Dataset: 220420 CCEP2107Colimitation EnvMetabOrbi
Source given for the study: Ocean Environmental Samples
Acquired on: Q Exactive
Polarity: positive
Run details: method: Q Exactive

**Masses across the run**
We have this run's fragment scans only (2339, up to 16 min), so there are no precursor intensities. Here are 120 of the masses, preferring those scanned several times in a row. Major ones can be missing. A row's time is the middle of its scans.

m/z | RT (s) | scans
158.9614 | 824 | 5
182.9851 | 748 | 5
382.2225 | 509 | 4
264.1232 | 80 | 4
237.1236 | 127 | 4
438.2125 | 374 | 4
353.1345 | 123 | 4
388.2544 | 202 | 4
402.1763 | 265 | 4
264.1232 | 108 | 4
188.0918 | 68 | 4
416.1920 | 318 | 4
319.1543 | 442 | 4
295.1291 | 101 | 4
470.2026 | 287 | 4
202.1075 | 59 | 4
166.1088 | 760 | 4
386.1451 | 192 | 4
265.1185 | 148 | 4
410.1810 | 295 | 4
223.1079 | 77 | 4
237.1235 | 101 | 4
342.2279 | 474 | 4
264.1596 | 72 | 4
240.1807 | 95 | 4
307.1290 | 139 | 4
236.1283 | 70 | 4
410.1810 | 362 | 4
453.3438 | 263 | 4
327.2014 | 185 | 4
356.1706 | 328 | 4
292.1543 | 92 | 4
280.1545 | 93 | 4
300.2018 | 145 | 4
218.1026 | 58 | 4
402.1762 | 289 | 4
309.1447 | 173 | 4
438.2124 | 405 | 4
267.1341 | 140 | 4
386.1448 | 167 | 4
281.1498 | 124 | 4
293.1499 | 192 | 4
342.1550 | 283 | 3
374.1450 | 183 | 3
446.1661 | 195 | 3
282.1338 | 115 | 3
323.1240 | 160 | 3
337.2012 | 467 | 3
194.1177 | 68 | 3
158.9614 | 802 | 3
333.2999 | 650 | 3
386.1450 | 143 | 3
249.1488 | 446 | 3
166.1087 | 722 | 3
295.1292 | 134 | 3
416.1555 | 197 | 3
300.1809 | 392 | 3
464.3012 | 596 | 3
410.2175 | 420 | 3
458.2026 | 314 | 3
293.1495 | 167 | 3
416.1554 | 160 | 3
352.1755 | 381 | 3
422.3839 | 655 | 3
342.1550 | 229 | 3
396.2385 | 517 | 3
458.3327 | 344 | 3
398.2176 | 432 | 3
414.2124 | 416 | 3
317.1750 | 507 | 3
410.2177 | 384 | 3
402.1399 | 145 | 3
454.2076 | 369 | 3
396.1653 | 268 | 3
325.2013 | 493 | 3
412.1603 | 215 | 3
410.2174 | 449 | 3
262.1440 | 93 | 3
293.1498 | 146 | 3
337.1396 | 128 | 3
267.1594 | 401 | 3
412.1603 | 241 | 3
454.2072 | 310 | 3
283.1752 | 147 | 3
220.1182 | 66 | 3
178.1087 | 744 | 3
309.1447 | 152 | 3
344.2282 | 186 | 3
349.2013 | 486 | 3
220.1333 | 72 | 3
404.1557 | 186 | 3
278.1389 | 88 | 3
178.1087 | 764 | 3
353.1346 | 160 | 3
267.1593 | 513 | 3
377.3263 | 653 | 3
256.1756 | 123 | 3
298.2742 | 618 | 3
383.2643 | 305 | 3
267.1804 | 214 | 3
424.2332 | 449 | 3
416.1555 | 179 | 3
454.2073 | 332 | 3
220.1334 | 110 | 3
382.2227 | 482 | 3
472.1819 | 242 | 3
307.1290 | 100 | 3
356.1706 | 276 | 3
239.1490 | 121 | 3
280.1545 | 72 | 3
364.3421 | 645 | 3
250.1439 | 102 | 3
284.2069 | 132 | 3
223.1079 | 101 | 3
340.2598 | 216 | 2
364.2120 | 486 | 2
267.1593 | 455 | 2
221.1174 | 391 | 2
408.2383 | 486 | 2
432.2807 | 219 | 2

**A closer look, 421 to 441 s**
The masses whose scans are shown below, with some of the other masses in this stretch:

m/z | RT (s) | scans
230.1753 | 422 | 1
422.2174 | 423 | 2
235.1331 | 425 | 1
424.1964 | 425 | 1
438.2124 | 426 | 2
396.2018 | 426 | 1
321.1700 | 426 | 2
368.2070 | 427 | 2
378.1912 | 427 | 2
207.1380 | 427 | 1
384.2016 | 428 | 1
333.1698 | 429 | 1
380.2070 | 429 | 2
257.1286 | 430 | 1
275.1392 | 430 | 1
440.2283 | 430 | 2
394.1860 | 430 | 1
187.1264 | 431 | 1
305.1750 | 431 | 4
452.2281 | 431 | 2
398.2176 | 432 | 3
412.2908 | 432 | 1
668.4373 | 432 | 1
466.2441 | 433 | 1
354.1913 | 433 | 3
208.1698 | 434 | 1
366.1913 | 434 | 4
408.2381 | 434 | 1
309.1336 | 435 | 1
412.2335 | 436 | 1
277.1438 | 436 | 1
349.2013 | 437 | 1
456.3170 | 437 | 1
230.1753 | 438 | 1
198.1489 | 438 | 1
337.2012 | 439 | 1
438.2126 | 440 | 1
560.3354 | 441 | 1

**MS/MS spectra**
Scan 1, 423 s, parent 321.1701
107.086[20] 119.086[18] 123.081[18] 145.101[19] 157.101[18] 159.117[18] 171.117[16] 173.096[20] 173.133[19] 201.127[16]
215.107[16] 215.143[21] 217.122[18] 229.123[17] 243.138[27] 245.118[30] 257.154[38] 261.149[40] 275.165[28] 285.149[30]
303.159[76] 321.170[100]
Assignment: Ion formula C18H25O5+; adduct and structure open.
Peak assignments:
- m/z 321.170 C18H25O5+ (precursor)
- m/z 303.159 C18H23O4+ loss of H2O
- m/z 285.149 C18H21O3+ loss of 2 H2O
- m/z 275.165 C17H23O3+ loss of CH2O2
- m/z 261.149 C16H21O3+ loss of C2H4O2
- m/z 257.154 C17H21O2+ loss of CH2O2 + H2O
- m/z 245.118 C15H17O3+ loss of C3H8O2
- m/z 243.138 C16H19O2+ loss of C2H6O3
- m/z 229.123 C15H17O2+ loss of C3H8O3
- m/z 217.122 C14H17O2+ loss of C4H8O3
- m/z 215.143 C15H19O+ loss of C3H6O4
- m/z 215.107 C14H15O2+ loss of C4H10O3
- m/z 201.127 C14H17O+ loss of C4H8O4
- m/z 173.133 C13H17+ loss of C5H8O5
- m/z 173.096 C12H13O+ loss of C6H12O4
- m/z 171.117 C13H15+ loss of C5H10O5
- m/z 159.117 C12H15+ loss of C6H10O5
- m/z 157.101 C12H13+ loss of C6H12O5
- m/z 145.101 C11H13+ loss of C7H12O5
- m/z 123.081 C8H11O+ loss of C10H14O4
- m/z 119.086 C9H11+
- m/z 107.086 C8H11+

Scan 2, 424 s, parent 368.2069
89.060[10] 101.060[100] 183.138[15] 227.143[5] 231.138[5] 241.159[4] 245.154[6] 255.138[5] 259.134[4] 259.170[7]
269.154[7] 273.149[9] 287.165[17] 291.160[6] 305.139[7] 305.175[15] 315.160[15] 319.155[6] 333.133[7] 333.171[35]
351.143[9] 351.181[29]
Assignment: Ion C19H30NO6+, likely [M+NH4]+ of C19H26O6; structure open.
Peak assignments:
- m/z 351.181 C19H27O6+ loss of NH3
- m/z 333.171 C19H25O5+ loss of H2O + NH3
- m/z 319.155 C18H23O5+
- m/z 315.160 C19H23O4+ loss of 2 H2O + NH3
- m/z 305.175 C18H25O4+ loss of CH5NO2
- m/z 305.139 C17H21O5+
- m/z 291.160 C17H23O4+ loss of C2H7NO2
- m/z 287.165 C18H23O3+
- m/z 273.149 C17H21O3+
- m/z 269.154 C18H21O2+
- m/z 259.170 C17H23O2+ loss of C2H7NO4
- m/z 259.134 C16H19O3+
- m/z 255.138 C17H19O2+
- m/z 245.154 C16H21O2+ loss of C3H9NO4
- m/z 241.159 C17H21O+
- m/z 231.138 C15H19O2+ loss of C4H11NO4
- m/z 227.143 C16H19O+
- m/z 183.138 C11H19O2+ loss of C8H11NO4
- m/z 101.060 C5H9O2+
- m/z 89.060 C4H9O2+

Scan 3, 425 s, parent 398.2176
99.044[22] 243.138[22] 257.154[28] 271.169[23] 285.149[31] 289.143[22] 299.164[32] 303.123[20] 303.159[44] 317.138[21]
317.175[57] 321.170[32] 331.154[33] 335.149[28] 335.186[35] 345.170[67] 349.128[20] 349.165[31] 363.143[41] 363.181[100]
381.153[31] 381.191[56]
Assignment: Ion C20H32NO7+, likely [M+NH4]+ of C20H28O7; structure open.
Peak assignments:
- m/z 381.191 C20H29O7+ loss of NH3
- m/z 363.181 C20H27O6+ loss of H2O + NH3
- m/z 349.165 C19H25O6+
- m/z 345.170 C20H25O5+ loss of 2 H2O + NH3
- m/z 335.186 C19H27O5+ loss of CH5NO2
- m/z 335.149 C18H23O6+
- m/z 331.154 C19H23O5+
- m/z 321.170 C18H25O5+ loss of C2H7NO2
- m/z 317.175 C19H25O4+
- m/z 317.138 C18H21O5+
- m/z 303.159 C18H23O4+
- m/z 303.123 C17H19O5+
- m/z 299.164 C19H23O3+
- m/z 289.143 C17H21O4+
- m/z 285.149 C18H21O3+
- m/z 271.169 C18H23O2+
- m/z 257.154 C17H21O2+
- m/z 99.044 C5H7O2+

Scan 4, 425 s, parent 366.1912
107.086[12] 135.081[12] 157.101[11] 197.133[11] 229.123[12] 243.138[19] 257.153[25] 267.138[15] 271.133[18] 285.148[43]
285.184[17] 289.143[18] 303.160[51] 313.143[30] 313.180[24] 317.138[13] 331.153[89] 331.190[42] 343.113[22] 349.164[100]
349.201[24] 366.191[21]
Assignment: Ion C19H28NO6+, likely [M+NH4]+ of C19H24O6; structure open.
Peak assignments:
- m/z 366.191 C19H28NO6+ (precursor)
- m/z 349.164 C19H25O6+ loss of NH3
- m/z 331.153 C19H23O5+ loss of H2O + NH3
- m/z 317.138 C18H21O5+
- m/z 313.143 C19H21O4+ loss of 2 H2O + NH3
- m/z 303.160 C18H23O4+ loss of CH5NO2
- m/z 289.143 C17H21O4+ loss of C2H7NO2
- m/z 285.148 C18H21O3+
- m/z 271.133 C17H19O3+
- m/z 267.138 C18H19O2+
- m/z 257.153 C17H21O2+ loss of C2H7NO4
- m/z 243.138 C16H19O2+ loss of C3H9NO4
- m/z 229.123 C15H17O2+ loss of C4H11NO4
- m/z 197.133 C15H17+ loss of C4H11NO6
- m/z 157.101 C12H13+
- m/z 135.081 C9H11O+
- m/z 107.086 C8H11+

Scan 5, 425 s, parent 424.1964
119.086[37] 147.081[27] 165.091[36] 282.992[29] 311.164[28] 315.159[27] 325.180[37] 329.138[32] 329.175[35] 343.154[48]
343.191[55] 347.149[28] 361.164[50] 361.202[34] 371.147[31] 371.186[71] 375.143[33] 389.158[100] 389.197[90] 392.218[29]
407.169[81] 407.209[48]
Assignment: Ion C21H30NO8+, likely [M+NH4]+ of C21H26O8; structure open.
Peak assignments:
- m/z 375.143 C20H23O7+
- m/z 361.164 C20H25O6+ loss of CH5NO2
- m/z 347.149 C19H23O6+ loss of C2H7NO2
- m/z 343.154 C20H23O5+
- m/z 329.175 C20H25O4+ loss of CH5NO4
- m/z 329.138 C19H21O5+
- m/z 315.159 C19H23O4+ loss of C2H7NO4
- m/z 311.164 C20H23O3+
- m/z 165.091 C10H13O2+
- m/z 147.081 C10H11O+
- m/z 119.086 C9H11+

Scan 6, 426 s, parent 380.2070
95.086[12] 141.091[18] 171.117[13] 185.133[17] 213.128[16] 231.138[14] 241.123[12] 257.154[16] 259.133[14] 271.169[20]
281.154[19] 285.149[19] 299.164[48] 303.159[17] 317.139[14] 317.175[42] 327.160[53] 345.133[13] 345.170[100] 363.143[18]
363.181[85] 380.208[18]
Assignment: Ion C20H30NO6+, likely [M+NH4]+ of C20H26O6; structure open.
Peak assignments:
- m/z 380.208 C20H30NO6+ (precursor)
- m/z 363.181 C20H27O6+ loss of NH3
- m/z 345.170 C20H25O5+ loss of H2O + NH3
- m/z 327.160 C20H23O4+ loss of 2 H2O + NH3
- m/z 317.175 C19H25O4+ loss of CH5NO2
- m/z 317.139 C18H21O5+
- m/z 303.159 C18H23O4+ loss of C2H7NO2
- m/z 299.164 C19H23O3+
- m/z 285.149 C18H21O3+
- m/z 281.154 C19H21O2+
- m/z 271.169 C18H23O2+ loss of C2H7NO4
- m/z 259.133 C16H19O3+ loss of C4H11NO3
- m/z 257.154 C17H21O2+ loss of C3H9NO4
- m/z 231.138 C15H19O2+ loss of C5H11NO4
- m/z 213.128 C15H17O+ loss of C5H13NO5
- m/z 185.133 C14H17+ loss of C6H13NO6
- m/z 171.117 C13H15+
- m/z 141.091 C8H13O2+
- m/z 95.086 C7H11+

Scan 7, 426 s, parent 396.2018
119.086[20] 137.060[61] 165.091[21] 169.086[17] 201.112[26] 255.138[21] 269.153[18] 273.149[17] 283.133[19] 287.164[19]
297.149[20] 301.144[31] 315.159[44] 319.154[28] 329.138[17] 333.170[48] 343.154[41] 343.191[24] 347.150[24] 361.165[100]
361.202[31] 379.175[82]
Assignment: Ion C20H30NO7+, likely [M+NH4]+ of C20H26O7; structure open.
Peak assignments:
- m/z 379.175 C20H27O7+ loss of NH3
- m/z 361.165 C20H25O6+ loss of H2O + NH3
- m/z 347.150 C19H23O6+
- m/z 343.154 C20H23O5+ loss of 2 H2O + NH3
- m/z 333.170 C19H25O5+ loss of CH5NO2
- m/z 329.138 C19H21O5+
- m/z 319.154 C18H23O5+ loss of C2H7NO2
- m/z 315.159 C19H23O4+
- m/z 301.144 C18H21O4+
- m/z 297.149 C19H21O3+
- m/z 287.164 C18H23O3+ loss of C2H7NO4
- m/z 283.133 C18H19O3+
- m/z 273.149 C17H21O3+ loss of C3H9NO4
- m/z 269.153 C18H21O2+
- m/z 255.138 C17H19O2+
- m/z 201.112 C10H17O4+ loss of C10H13NO3
- m/z 169.086 C9H13O3+
- m/z 165.091 C10H13O2+
- m/z 137.060 C8H9O2+
- m/z 119.086 C9H11+

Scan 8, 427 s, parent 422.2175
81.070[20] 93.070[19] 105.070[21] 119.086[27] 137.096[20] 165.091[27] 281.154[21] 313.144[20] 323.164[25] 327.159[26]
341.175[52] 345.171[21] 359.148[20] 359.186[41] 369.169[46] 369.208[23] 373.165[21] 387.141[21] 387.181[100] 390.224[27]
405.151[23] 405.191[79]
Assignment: Ion C22H32NO7+, likely [M+NH4]+ of C22H28O7; structure open.
Peak assignments:
- m/z 405.191 C22H29O7+ loss of NH3
- m/z 387.181 C22H27O6+ loss of H2O + NH3
- m/z 373.165 C21H25O6+
- m/z 369.169 C22H25O5+ loss of 2 H2O + NH3
- m/z 359.186 C21H27O5+ loss of CH5NO2
- m/z 345.171 C20H25O5+ loss of C2H7NO2
- m/z 341.175 C21H25O4+
- m/z 327.159 C20H23O4+
- m/z 323.164 C21H23O3+
- m/z 313.144 C19H21O4+
- m/z 281.154 C19H21O2+
- m/z 165.091 C10H13O2+
- m/z 137.096 C9H13O+
- m/z 119.086 C9H11+
- m/z 105.070 C8H9+
- m/z 93.070 C7H9+
- m/z 81.070 C6H9+

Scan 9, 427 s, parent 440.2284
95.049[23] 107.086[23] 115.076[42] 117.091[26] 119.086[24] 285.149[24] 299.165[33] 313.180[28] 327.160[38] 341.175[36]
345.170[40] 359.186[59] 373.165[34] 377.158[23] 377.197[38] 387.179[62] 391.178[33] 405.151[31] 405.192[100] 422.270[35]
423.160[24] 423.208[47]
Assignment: Ion C22H34NO8+, likely [M+NH4]+ of C22H30O8; structure open.
Peak assignments:
- m/z 405.192 C22H29O7+ loss of H2O + NH3
- m/z 377.197 C21H29O6+ loss of CH5NO2
- m/z 373.165 C21H25O6+
- m/z 359.186 C21H27O5+
- m/z 345.170 C20H25O5+
- m/z 341.175 C21H25O4+
- m/z 327.160 C20H23O4+
- m/z 313.180 C20H25O3+
- m/z 299.165 C19H23O3+
- m/z 119.086 C9H11+
- m/z 117.091 C6H13O2+
- m/z 115.076 C6H11O2+
- m/z 107.086 C8H11+
- m/z 95.049 C6H7O+

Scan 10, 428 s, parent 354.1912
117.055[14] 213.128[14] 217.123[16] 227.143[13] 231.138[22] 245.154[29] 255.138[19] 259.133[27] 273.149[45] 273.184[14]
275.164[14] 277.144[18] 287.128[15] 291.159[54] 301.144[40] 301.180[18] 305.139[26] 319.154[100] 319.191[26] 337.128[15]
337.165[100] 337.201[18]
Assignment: Ion C18H28NO6+, likely [M+NH4]+ of C18H24O6; structure open.
Peak assignments:
- m/z 337.165 C18H25O6+ loss of NH3
- m/z 319.154 C18H23O5+ loss of H2O + NH3
- m/z 305.139 C17H21O5+
- m/z 301.144 C18H21O4+ loss of 2 H2O + NH3
- m/z 291.159 C17H23O4+ loss of CH5NO2
- m/z 287.128 C17H19O4+
- m/z 277.144 C16H21O4+ loss of C2H7NO2
- m/z 275.164 C17H23O3+ loss of CH5NO3
- m/z 273.149 C17H21O3+
- m/z 259.133 C16H19O3+
- m/z 255.138 C17H19O2+
- m/z 245.154 C16H21O2+ loss of C2H7NO4
- m/z 231.138 C15H19O2+ loss of C3H9NO4
- m/z 227.143 C16H19O+
- m/z 217.123 C14H17O2+ loss of C4H11NO4
- m/z 213.128 C15H17O+
- m/z 117.055 C5H9O3+

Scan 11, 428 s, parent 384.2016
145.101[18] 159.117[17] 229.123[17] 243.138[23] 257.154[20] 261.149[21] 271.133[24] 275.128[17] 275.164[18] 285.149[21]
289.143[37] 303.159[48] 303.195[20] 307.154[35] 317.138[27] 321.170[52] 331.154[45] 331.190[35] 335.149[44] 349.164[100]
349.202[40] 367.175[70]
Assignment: Ion C19H30NO7+, likely [M+NH4]+ of C19H26O7; structure open.
Peak assignments:
- m/z 367.175 C19H27O7+ loss of NH3
- m/z 349.164 C19H25O6+ loss of H2O + NH3
- m/z 335.149 C18H23O6+
- m/z 331.154 C19H23O5+ loss of 2 H2O + NH3
- m/z 321.170 C18H25O5+ loss of CH5NO2
- m/z 317.138 C18H21O5+
- m/z 307.154 C17H23O5+ loss of C2H7NO2
- m/z 303.159 C18H23O4+
- m/z 289.143 C17H21O4+
- m/z 285.149 C18H21O3+
- m/z 275.164 C17H23O3+ loss of C2H7NO4
- m/z 275.128 C16H19O4+
- m/z 271.133 C17H19O3+
- m/z 261.149 C16H21O3+ loss of C3H9NO4
- m/z 257.154 C17H21O2+
- m/z 243.138 C16H19O2+
- m/z 159.117 C12H15+
- m/z 145.101 C11H13+

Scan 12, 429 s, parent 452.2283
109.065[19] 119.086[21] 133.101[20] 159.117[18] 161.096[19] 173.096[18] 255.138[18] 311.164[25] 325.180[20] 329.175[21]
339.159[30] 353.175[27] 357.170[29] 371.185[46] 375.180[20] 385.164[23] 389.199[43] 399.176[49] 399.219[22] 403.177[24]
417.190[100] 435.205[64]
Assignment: Ion C23H34NO8+, likely [M+NH4]+ of C23H30O8; structure open.
Peak assignments:
- m/z 417.190 C23H29O7+ loss of H2O + NH3
- m/z 403.177 C22H27O7+
- m/z 385.164 C22H25O6+
- m/z 375.180 C21H27O6+ loss of C2H7NO2
- m/z 371.185 C22H27O5+
- m/z 357.170 C21H25O5+
- m/z 353.175 C22H25O4+
- m/z 339.159 C21H23O4+
- m/z 329.175 C20H25O4+ loss of C3H9NO4
- m/z 325.180 C21H25O3+
- m/z 311.164 C20H23O3+
- m/z 255.138 C17H19O2+ loss of C6H15NO6
- m/z 173.096 C12H13O+
- m/z 161.096 C11H13O+
- m/z 159.117 C12H15+
- m/z 133.101 C10H13+
- m/z 119.086 C9H11+
- m/z 109.065 C7H9O+

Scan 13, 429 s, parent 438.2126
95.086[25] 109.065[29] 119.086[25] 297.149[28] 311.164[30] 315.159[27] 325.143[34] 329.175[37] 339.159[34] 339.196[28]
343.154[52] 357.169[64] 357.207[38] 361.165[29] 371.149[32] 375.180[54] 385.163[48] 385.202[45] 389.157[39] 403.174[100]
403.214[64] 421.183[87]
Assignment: Ion C22H32NO8+, likely [M+NH4]+ of C22H28O8; structure open.
Peak assignments:
- m/z 403.174 C22H27O7+ loss of H2O + NH3
- m/z 375.180 C21H27O6+ loss of CH5NO2
- m/z 371.149 C21H23O6+
- m/z 361.165 C20H25O6+ loss of C2H7NO2
- m/z 357.169 C21H25O5+
- m/z 343.154 C20H23O5+
- m/z 339.159 C21H23O4+
- m/z 329.175 C20H25O4+ loss of C2H7NO4
- m/z 325.143 C20H21O4+
- m/z 315.159 C19H23O4+ loss of C3H9NO4
- m/z 311.164 C20H23O3+
- m/z 297.149 C19H21O3+
- m/z 119.086 C9H11+
- m/z 109.065 C7H9O+
- m/z 95.086 C7H11+

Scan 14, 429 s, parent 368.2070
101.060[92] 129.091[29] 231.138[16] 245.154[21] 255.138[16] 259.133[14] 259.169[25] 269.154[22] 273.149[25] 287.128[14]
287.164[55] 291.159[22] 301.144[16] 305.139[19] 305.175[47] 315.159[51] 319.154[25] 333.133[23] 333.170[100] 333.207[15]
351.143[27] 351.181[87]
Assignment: Ion C19H30NO6+, likely [M+NH4]+ of C19H26O6; structure open.
Peak assignments:
- m/z 351.181 C19H27O6+ loss of NH3
- m/z 333.170 C19H25O5+ loss of H2O + NH3
- m/z 319.154 C18H23O5+
- m/z 315.159 C19H23O4+ loss of 2 H2O + NH3
- m/z 305.175 C18H25O4+ loss of CH5NO2
- m/z 305.139 C17H21O5+
- m/z 301.144 C18H21O4+
- m/z 291.159 C17H23O4+ loss of C2H7NO2
- m/z 287.164 C18H23O3+
- m/z 287.128 C17H19O4+
- m/z 273.149 C17H21O3+
- m/z 269.154 C18H21O2+
- m/z 259.169 C17H23O2+ loss of C2H7NO4
- m/z 259.133 C16H19O3+
- m/z 255.138 C17H19O2+
- m/z 245.154 C16H21O2+ loss of C3H9NO4
- m/z 231.138 C15H19O2+ loss of C4H11NO4
- m/z 129.091 C7H13O2+
- m/z 101.060 C5H9O2+

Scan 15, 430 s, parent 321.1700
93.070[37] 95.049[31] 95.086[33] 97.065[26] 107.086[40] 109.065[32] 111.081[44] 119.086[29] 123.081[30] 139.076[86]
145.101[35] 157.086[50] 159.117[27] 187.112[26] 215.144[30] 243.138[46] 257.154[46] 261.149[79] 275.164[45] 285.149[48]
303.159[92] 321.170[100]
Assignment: Ion formula C18H25O5+; adduct and structure open.
Peak assignments:
- m/z 321.170 C18H25O5+ (precursor)
- m/z 303.159 C18H23O4+ loss of H2O
- m/z 285.149 C18H21O3+ loss of 2 H2O
- m/z 275.164 C17H23O3+ loss of CH2O2
- m/z 261.149 C16H21O3+ loss of C2H4O2
- m/z 257.154 C17H21O2+ loss of CH2O2 + H2O
- m/z 243.138 C16H19O2+ loss of C2H6O3
- m/z 215.144 C15H19O+ loss of C3H6O4
- m/z 187.112 C13H15O+ loss of C5H10O4
- m/z 159.117 C12H15+ loss of C6H10O5
- m/z 157.086 C8H13O3+ loss of C10H12O2
- m/z 145.101 C11H13+ loss of C7H12O5
- m/z 139.076 C8H11O2+ loss of C10H14O3
- m/z 123.081 C8H11O+ loss of C10H14O4
- m/z 119.086 C9H11+
- m/z 111.081 C7H11O+
- m/z 109.065 C7H9O+
- m/z 107.086 C8H11+
- m/z 97.065 C6H9O+
- m/z 95.086 C7H11+
- m/z 95.049 C6H7O+
- m/z 93.070 C7H9+

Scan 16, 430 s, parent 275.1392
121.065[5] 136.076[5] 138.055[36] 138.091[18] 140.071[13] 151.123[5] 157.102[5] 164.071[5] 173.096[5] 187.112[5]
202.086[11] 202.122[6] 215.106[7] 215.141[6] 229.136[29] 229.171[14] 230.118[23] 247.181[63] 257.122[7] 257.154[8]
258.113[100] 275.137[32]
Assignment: Ion C15H19N2O3+, likely [M+H]+ of C15H18N2O3; structure open.
Peak assignments:
- m/z 275.137 C15H19N2O3+ (precursor)
- m/z 258.113 C15H16NO3+ loss of NH3
- m/z 230.118 C14H16NO2+ loss of CH3NO
- m/z 215.106 C14H15O2+ loss of CH4N2O
- m/z 202.122 C13H16NO+ loss of C2H3NO2
- m/z 202.086 C12H12NO2+ loss of C3H7NO
- m/z 187.112 C13H15O+ loss of C2H4N2O2
- m/z 173.096 C12H13O+ loss of C3H6N2O2
- m/z 164.071 C9H10NO2+ loss of C6H9NO
- m/z 157.102 C12H13+ loss of C3H6N2O3
- m/z 151.123 C9H15N2+ loss of C6H4O3
- m/z 140.071 C7H10NO2+ loss of C8H9NO
- m/z 138.091 C8H12NO+ loss of C7H7NO2
- m/z 138.055 C7H8NO2+ loss of C8H11NO
- m/z 136.076 C8H10NO+ loss of C7H9NO2
- m/z 121.065 C8H9O+ loss of C7H10N2O2

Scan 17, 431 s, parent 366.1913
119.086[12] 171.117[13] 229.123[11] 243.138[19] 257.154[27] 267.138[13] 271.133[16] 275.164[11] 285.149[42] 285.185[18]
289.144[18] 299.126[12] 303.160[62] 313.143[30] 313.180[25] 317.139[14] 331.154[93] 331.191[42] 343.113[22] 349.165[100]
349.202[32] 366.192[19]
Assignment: Ion C19H28NO6+, likely [M+NH4]+ of C19H24O6; structure open.
Peak assignments:
- m/z 366.192 C19H28NO6+ (precursor)
- m/z 349.165 C19H25O6+ loss of NH3
- m/z 331.154 C19H23O5+ loss of H2O + NH3
- m/z 317.139 C18H21O5+
- m/z 313.143 C19H21O4+ loss of 2 H2O + NH3
- m/z 303.160 C18H23O4+ loss of CH5NO2
- m/z 289.144 C17H21O4+ loss of C2H7NO2
- m/z 285.149 C18H21O3+
- m/z 275.164 C17H23O3+ loss of C2H5NO3
- m/z 271.133 C17H19O3+
- m/z 267.138 C18H19O2+
- m/z 257.154 C17H21O2+ loss of C2H7NO4
- m/z 243.138 C16H19O2+ loss of C3H9NO4
- m/z 229.123 C15H17O2+ loss of C4H11NO4
- m/z 171.117 C13H15+ loss of C6H13NO6
- m/z 119.086 C9H11+

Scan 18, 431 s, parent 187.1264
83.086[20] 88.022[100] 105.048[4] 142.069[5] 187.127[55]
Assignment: Likely 3-cyclohexyl-1,1-dimethylthiourea, CN(C)C(=S)NC1CCCCC1 (C9H18N2S, [M+H]+).
Peak assignments:
- m/z 187.127 C9H19N2S+ (precursor)
- m/z 142.069 C7H12NS+ loss of C2H7N
- m/z 88.022 C3H6NS+ loss of C6H13N
- m/z 83.086 C6H11+ (piece *C1CCCCC1)
Chance of each structure for C9H18N2S [M+H]+:
- 3-cyclohexyl-1,1-dimethylthiourea, CN(C)C(=S)NC1CCCCC1 (0.76)
- not listed (0.24)

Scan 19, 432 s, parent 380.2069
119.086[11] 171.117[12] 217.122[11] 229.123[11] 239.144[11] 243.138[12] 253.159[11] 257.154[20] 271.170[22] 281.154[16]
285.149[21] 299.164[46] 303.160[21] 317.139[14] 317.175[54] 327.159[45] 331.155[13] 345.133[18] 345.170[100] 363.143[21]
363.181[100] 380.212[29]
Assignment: Ion C20H30NO6+, likely [M+NH4]+ of C20H26O6; structure open.
Peak assignments:
- m/z 363.181 C20H27O6+ loss of NH3
- m/z 345.170 C20H25O5+ loss of H2O + NH3
- m/z 331.155 C19H23O5+
- m/z 327.159 C20H23O4+ loss of 2 H2O + NH3
- m/z 317.175 C19H25O4+ loss of CH5NO2
- m/z 317.139 C18H21O5+
- m/z 303.160 C18H23O4+ loss of C2H7NO2
- m/z 299.164 C19H23O3+
- m/z 285.149 C18H21O3+
- m/z 281.154 C19H21O2+
- m/z 271.170 C18H23O2+ loss of C2H7NO4
- m/z 257.154 C17H21O2+ loss of C3H9NO4
- m/z 253.159 C18H21O+
- m/z 243.138 C16H19O2+ loss of C4H11NO4
- m/z 239.144 C17H19O+
- m/z 229.123 C15H17O2+ loss of C5H13NO4
- m/z 217.122 C14H17O2+ loss of C6H13NO4
- m/z 171.117 C13H15+
- m/z 119.086 C9H11+

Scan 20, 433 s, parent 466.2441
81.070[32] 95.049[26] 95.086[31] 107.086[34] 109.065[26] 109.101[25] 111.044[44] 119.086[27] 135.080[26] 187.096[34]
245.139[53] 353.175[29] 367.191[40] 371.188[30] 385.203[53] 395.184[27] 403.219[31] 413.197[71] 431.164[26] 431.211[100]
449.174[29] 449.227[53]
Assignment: Ion C24H36NO8+, likely [M+NH4]+ of C24H32O8; structure open.
Peak assignments:
- m/z 413.197 C24H29O6+ loss of 2 H2O + NH3
- m/z 367.191 C23H27O4+
- m/z 353.175 C22H25O4+
- m/z 245.139 C12H21O5+
- m/z 187.096 C9H15O4+
- m/z 135.080 C9H11O+
- m/z 119.086 C9H11+
- m/z 111.044 C6H7O2+
- m/z 109.101 C8H13+
- m/z 109.065 C7H9O+
- m/z 107.086 C8H11+
- m/z 95.086 C7H11+
- m/z 95.049 C6H7O+
- m/z 81.070 C6H9+

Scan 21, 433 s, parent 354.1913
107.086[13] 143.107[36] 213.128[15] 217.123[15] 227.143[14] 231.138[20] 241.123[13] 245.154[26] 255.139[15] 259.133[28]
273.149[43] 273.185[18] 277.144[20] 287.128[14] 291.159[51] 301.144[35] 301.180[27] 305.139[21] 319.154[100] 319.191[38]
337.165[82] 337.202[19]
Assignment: Ion C18H28NO6+, likely [M+NH4]+ of C18H24O6; structure open.
Peak assignments:
- m/z 337.165 C18H25O6+ loss of NH3
- m/z 319.154 C18H23O5+ loss of H2O + NH3
- m/z 305.139 C17H21O5+
- m/z 301.144 C18H21O4+ loss of 2 H2O + NH3
- m/z 291.159 C17H23O4+ loss of CH5NO2
- m/z 287.128 C17H19O4+
- m/z 277.144 C16H21O4+ loss of C2H7NO2
- m/z 273.149 C17H21O3+
- m/z 259.133 C16H19O3+
- m/z 255.139 C17H19O2+
- m/z 245.154 C16H21O2+ loss of C2H7NO4
- m/z 241.123 C16H17O2+
- m/z 231.138 C15H19O2+ loss of C3H9NO4
- m/z 227.143 C16H19O+
- m/z 217.123 C14H17O2+ loss of C4H11NO4
- m/z 213.128 C15H17O+
- m/z 143.107 C8H15O2+
- m/z 107.086 C8H11+

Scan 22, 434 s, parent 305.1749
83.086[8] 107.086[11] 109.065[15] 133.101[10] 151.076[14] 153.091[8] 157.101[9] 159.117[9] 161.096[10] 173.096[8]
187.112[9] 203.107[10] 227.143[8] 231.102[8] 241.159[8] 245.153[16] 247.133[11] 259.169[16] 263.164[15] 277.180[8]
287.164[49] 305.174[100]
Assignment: Ion formula C18H25O4+; adduct and structure open.
Peak assignments:
- m/z 305.174 C18H25O4+ (precursor)
- m/z 287.164 C18H23O3+ loss of H2O
- m/z 277.180 C17H25O3+ loss of CO
- m/z 263.164 C16H23O3+ loss of C2H2O
- m/z 259.169 C17H23O2+ loss of CH2O2
- m/z 247.133 C15H19O3+ loss of C3H6O
- m/z 245.153 C16H21O2+ loss of C2H4O2
- m/z 241.159 C17H21O+ loss of CH2O2 + H2O
- m/z 231.102 C14H15O3+ loss of C4H10O
- m/z 227.143 C16H19O+ loss of C2H6O3
- m/z 203.107 C13H15O2+ loss of C5H10O2
- m/z 187.112 C13H15O+ loss of C5H10O3
- m/z 173.096 C12H13O+ loss of C6H12O3
- m/z 161.096 C11H13O+ loss of C7H12O3
- m/z 159.117 C12H15+ loss of C6H10O4
- m/z 157.101 C12H13+ loss of C6H12O4
- m/z 153.091 C9H13O2+ loss of C9H12O2
- m/z 151.076 C9H11O2+ loss of C9H14O2
- m/z 133.101 C10H13+ loss of C8H12O4
- m/z 109.065 C7H9O+ loss of C11H16O3
- m/z 107.086 C8H11+ loss of C10H14O4
- m/z 83.086 C6H11+

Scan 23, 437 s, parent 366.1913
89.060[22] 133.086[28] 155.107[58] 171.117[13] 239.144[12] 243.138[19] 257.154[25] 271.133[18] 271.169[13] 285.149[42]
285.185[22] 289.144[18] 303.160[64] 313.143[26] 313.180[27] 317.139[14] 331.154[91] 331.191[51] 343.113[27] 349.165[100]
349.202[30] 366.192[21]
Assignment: Ion C19H28NO6+, likely [M+NH4]+ of C19H24O6; structure open.
Peak assignments:
- m/z 366.192 C19H28NO6+ (precursor)
- m/z 349.165 C19H25O6+ loss of NH3
- m/z 331.154 C19H23O5+ loss of H2O + NH3
- m/z 317.139 C18H21O5+
- m/z 313.143 C19H21O4+ loss of 2 H2O + NH3
- m/z 303.160 C18H23O4+ loss of CH5NO2
- m/z 289.144 C17H21O4+ loss of C2H7NO2
- m/z 285.149 C18H21O3+
- m/z 271.169 C18H23O2+ loss of CH5NO4
- m/z 271.133 C17H19O3+
- m/z 257.154 C17H21O2+ loss of C2H7NO4
- m/z 243.138 C16H19O2+ loss of C3H9NO4
- m/z 239.144 C17H19O+
- m/z 171.117 C13H15+ loss of C6H13NO6
- m/z 155.107 C9H15O2+
- m/z 133.086 C6H13O3+
- m/z 89.060 C4H9O2+

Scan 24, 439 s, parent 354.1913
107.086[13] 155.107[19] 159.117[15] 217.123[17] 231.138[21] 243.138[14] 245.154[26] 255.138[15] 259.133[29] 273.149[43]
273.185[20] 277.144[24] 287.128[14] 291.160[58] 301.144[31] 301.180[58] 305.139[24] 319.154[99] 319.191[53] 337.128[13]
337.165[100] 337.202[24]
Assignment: Ion C18H28NO6+, likely [M+NH4]+ of C18H24O6; structure open.
Peak assignments:
- m/z 337.165 C18H25O6+ loss of NH3
- m/z 319.154 C18H23O5+ loss of H2O + NH3
- m/z 305.139 C17H21O5+
- m/z 301.144 C18H21O4+ loss of 2 H2O + NH3
- m/z 291.160 C17H23O4+ loss of CH5NO2
- m/z 287.128 C17H19O4+
- m/z 277.144 C16H21O4+ loss of C2H7NO2
- m/z 273.149 C17H21O3+
- m/z 259.133 C16H19O3+
- m/z 255.138 C17H19O2+
- m/z 245.154 C16H21O2+ loss of C2H7NO4
- m/z 243.138 C16H19O2+
- m/z 231.138 C15H19O2+ loss of C3H9NO4
- m/z 217.123 C14H17O2+ loss of C4H11NO4
- m/z 159.117 C12H15+ loss of C6H13NO6
- m/z 155.107 C9H15O2+ loss of C9H13NO4
- m/z 107.086 C8H11+

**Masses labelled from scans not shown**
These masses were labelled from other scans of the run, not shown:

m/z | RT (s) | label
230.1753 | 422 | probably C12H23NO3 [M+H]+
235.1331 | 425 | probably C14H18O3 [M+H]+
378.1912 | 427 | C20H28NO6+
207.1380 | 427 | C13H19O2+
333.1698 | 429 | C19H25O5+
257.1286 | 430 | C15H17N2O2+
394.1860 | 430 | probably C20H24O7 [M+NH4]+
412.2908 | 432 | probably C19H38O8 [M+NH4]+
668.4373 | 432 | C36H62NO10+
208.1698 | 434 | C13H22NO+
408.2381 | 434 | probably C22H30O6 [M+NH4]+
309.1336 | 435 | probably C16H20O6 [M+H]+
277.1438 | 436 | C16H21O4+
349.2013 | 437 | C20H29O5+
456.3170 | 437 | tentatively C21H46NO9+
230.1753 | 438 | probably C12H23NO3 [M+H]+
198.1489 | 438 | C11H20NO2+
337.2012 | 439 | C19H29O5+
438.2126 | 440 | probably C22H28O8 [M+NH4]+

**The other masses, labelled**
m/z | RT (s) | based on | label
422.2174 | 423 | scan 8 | probably C22H28O7 [M+NH4]+
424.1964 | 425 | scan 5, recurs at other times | probably C21H26O8 [M+NH4]+ (perhaps background, or a peak's tail)
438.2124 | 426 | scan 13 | probably C22H28O8 [M+NH4]+
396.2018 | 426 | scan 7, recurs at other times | probably C20H26O7 [M+NH4]+ (perhaps background, or a peak's tail)
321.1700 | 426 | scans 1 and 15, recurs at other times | C18H25O5+ (perhaps background, or a peak's tail)
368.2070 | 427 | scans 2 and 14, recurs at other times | probably C19H26O6 [M+NH4]+ (perhaps background, or a peak's tail)
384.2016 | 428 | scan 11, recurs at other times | probably C19H26O7 [M+NH4]+ (perhaps background, or a peak's tail)
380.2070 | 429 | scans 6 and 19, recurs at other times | probably C20H26O6 [M+NH4]+ (perhaps background, or a peak's tail)
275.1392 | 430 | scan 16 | probably C15H18N2O3 [M+H]+
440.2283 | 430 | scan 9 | probably C22H30O8 [M+NH4]+
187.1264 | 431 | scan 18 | likely 3-cyclohexyl-1,1-dimethylthiourea, C9H18N2S [M+H]+
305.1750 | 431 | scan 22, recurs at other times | C18H25O4+ (perhaps background, or a peak's tail)
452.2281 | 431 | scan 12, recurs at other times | probably C23H30O8 [M+NH4]+ (perhaps background, or a peak's tail)
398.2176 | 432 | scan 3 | probably C20H28O7 [M+NH4]+
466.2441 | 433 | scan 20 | probably C24H32O8 [M+NH4]+
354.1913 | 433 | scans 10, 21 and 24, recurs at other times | probably C18H24O6 [M+NH4]+ (perhaps background, or a peak's tail)
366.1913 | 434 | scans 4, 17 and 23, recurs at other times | probably C19H24O6 [M+NH4]+ (perhaps background, or a peak's tail)
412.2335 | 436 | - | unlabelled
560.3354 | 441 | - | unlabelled